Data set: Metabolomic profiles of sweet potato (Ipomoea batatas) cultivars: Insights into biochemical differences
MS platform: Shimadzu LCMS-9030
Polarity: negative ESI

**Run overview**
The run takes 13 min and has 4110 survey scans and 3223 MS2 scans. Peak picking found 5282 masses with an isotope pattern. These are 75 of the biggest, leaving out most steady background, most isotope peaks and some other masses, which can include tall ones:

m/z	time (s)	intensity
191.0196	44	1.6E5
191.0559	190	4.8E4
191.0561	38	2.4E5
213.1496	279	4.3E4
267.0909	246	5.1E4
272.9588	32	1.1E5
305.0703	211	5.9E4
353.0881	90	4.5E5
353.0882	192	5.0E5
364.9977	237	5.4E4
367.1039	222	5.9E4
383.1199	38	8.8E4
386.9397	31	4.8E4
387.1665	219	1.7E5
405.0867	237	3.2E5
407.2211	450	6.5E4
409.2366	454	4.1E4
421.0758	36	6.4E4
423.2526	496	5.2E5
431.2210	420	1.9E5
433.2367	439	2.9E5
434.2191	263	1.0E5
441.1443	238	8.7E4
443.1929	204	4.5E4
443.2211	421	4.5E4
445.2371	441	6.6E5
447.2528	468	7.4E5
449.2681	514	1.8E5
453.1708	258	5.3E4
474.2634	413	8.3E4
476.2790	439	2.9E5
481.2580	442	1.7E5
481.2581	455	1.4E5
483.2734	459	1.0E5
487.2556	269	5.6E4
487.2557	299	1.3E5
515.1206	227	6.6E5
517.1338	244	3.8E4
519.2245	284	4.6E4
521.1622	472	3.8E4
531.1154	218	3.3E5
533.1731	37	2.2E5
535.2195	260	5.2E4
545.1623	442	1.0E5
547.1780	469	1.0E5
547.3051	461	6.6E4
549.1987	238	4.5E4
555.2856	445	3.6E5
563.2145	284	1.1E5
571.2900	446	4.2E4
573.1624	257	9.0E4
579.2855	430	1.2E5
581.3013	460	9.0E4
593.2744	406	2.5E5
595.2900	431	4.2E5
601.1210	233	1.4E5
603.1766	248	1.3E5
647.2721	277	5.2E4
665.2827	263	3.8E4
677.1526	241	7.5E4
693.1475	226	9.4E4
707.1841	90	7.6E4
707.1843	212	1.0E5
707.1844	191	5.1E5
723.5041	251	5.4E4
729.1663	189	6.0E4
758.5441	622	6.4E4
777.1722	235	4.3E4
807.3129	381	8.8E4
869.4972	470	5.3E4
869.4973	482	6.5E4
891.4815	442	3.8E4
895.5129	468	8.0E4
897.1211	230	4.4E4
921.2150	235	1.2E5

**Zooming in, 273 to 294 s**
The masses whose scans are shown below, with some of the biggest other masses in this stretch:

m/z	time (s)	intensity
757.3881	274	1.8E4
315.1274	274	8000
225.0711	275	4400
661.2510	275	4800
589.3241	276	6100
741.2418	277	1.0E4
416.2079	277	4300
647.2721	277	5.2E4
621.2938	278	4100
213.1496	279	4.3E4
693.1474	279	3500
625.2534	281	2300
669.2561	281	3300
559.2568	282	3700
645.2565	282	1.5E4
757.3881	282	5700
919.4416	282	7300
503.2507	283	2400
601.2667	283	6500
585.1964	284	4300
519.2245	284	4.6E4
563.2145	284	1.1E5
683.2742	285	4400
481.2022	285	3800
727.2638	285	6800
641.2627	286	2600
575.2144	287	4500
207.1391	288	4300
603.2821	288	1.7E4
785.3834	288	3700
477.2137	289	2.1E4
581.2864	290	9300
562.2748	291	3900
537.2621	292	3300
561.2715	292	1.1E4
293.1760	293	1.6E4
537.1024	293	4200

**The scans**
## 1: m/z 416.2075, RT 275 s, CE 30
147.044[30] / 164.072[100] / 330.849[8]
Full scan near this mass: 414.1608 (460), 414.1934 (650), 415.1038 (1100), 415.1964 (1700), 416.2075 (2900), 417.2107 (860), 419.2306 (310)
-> The ion is C23H30NO6-.
Assigned peaks:
- 164.072 C9H10NO2-

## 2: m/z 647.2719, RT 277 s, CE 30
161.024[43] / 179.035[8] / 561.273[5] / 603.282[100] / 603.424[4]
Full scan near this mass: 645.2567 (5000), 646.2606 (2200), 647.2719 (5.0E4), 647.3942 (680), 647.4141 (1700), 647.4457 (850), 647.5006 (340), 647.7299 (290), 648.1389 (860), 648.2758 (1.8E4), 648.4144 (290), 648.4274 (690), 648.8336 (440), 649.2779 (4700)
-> C33H43O13-; most likely C33H44O13 as [M-H]-. No structure assigned.

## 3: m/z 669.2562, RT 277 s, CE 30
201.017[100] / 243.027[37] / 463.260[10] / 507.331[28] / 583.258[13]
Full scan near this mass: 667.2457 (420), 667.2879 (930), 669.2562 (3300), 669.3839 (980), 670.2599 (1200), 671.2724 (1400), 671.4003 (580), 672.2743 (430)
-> Appears at about the same time as scan 2, and together they fit one molecule, C33H44O13, as [M-H]- there and [M+Na-2H]- here. That would make the ion C33H42NaO13-.
Assigned peaks:
- 243.027 C11H8NaO5-
- 201.017 C9H6NaO4-

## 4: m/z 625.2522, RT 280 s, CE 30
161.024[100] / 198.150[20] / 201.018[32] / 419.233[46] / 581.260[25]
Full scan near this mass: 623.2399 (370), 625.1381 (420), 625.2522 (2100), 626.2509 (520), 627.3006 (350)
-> Mass differences fit CO2 to 581.260. Tentative formulas, best first: C31H37N4O10- 0.17. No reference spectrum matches.

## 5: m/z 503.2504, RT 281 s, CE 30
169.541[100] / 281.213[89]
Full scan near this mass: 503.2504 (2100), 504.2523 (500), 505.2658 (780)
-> Best ion formula, uncertain: C24H39O11-. This scan alone may not settle the call. Some main peaks are unassigned, so the spectrum may be mixed.

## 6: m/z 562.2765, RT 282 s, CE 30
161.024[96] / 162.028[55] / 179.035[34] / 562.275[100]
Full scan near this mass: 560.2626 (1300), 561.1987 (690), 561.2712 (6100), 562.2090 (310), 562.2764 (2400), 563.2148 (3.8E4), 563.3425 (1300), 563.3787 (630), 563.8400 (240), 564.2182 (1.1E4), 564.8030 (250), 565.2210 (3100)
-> C30H41O10-; most likely C30H42O10 as [M-H]-. No structure assigned. What was isolated is the M+1 isotope of that ion.

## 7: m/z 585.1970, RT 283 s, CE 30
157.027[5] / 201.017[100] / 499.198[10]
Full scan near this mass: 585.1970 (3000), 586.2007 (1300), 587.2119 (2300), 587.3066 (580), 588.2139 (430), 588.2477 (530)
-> C28H34NaO12-; most likely C28H36O12 as [M+Na-2H]-. No structure assigned. Another ion of the same compound would help confirm this.
Assigned peaks:
- 499.198 C27H31O9- (CH3NaO3 lost)
- 201.017 C9H6NaO4-
- 157.027 C8H6NaO2-

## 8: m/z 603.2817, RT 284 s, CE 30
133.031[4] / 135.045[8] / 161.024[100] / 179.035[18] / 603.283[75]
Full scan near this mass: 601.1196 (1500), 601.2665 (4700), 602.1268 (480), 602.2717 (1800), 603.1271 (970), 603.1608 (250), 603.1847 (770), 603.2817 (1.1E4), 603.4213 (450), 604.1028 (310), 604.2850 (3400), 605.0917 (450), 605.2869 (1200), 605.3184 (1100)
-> Best ion formula, uncertain: C32H43O11-.
Assigned peaks:
- 603.283 C32H43O11- (precursor)
- 179.035 C9H7O4-
- 161.024 C9H5O3-
- 135.045 C8H7O2-

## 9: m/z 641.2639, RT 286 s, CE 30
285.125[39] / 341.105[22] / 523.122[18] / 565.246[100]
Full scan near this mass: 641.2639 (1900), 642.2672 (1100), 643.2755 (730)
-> The ion is C35H37N4O8-. This scan alone may not settle the call.

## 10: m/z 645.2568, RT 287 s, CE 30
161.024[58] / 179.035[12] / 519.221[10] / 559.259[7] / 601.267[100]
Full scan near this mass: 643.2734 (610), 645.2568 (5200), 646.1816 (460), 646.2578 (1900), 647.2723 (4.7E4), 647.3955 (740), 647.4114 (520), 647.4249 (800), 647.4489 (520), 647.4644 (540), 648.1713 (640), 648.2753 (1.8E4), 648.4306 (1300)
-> Best ion formula, uncertain: C33H41O13-.

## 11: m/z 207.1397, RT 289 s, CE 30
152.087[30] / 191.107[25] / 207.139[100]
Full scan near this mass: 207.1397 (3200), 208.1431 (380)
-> The ion is C13H19O2-. This scan alone may not settle the call.

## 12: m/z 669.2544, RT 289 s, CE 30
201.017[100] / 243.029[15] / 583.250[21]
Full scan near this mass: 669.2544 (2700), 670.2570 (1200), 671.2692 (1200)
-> Elutes with scan 2, and together they fit one molecule, C33H44O13, as [M-H]- there and [M+Na-2H]- here. So this ion is probably C33H42NaO13-.
Assigned peaks:
- 583.250 C30H40NaO10- (C3H2O3 lost)
- 243.029 C13H7O5-
- 201.017 C9H6NaO4-

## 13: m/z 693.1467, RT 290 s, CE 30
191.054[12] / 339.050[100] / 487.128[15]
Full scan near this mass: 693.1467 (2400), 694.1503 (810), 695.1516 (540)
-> C34H29O16-; most likely C34H30O16 as [M-H]-. No structure assigned. This scan alone may not settle the call.
Assigned peaks:
- 339.050 C18H11O7-

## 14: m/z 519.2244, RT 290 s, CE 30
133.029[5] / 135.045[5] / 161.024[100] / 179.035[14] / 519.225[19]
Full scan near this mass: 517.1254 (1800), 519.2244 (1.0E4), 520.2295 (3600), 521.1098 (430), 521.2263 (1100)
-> Best ion formula, uncertain: C27H35O10-.
Assigned peaks:
- 519.225 C27H35O10- (precursor)
- 179.035 C9H7O4-
- 161.024 C9H5O3-
- 135.045 C8H7O2-
- 133.029 C8H5O2-

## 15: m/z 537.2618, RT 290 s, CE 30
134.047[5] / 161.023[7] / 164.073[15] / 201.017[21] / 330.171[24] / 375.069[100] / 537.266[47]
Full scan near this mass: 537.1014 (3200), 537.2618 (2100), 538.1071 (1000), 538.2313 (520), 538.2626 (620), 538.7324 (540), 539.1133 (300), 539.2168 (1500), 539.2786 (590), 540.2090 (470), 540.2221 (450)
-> Best ion formula, uncertain: C30H37N2O7-. This scan alone may not settle the call. Some main peaks are unassigned, so the spectrum may be mixed. The spectrum may be mixed.

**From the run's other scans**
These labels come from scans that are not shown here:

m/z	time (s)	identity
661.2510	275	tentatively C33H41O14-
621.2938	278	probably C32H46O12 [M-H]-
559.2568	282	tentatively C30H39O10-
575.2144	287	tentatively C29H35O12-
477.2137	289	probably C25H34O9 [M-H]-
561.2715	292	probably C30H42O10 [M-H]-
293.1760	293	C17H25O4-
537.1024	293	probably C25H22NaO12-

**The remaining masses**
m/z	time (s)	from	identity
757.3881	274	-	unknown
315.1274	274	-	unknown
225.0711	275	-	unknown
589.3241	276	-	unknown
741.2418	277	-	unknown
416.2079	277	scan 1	C23H30NO6-
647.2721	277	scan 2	probably C33H44O13 [M-H]-
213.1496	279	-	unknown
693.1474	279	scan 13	probably C34H30O16 [M-H]-
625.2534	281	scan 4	unknown
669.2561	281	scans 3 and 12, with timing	probably [M+Na-2H]- of the molecule that gives 647.2721 (C33H44O13)
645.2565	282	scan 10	tentatively C33H41O13-
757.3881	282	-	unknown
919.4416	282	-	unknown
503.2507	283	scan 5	tentatively C24H39O11- (the spectrum may be mixed)
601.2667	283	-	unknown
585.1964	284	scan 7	probably C28H36O12 [M+Na-2H]-
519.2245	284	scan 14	tentatively C27H35O10-
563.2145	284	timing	probably [M-H]- of the molecule that gives 585.1964 (C28H36O12)
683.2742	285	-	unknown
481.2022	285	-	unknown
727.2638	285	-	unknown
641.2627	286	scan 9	probably C35H37N4O8-
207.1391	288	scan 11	probably C13H19O2-
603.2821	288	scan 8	tentatively C32H43O11-
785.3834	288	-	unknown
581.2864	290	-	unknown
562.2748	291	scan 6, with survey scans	probably an isotope peak of 561.2715
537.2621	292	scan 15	tentatively C30H37N2O7- (the spectrum may be mixed)

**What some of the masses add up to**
- At 277 s, 2 masses probably come from one molecule, C33H44O13: 647.2721 [M-H]- and 669.2561 [M+Na-2H]-.
- At 284 s, 2 masses probably come from one molecule, C28H36O12: 585.1964 [M+Na-2H]- and 563.2145 [M-H]-.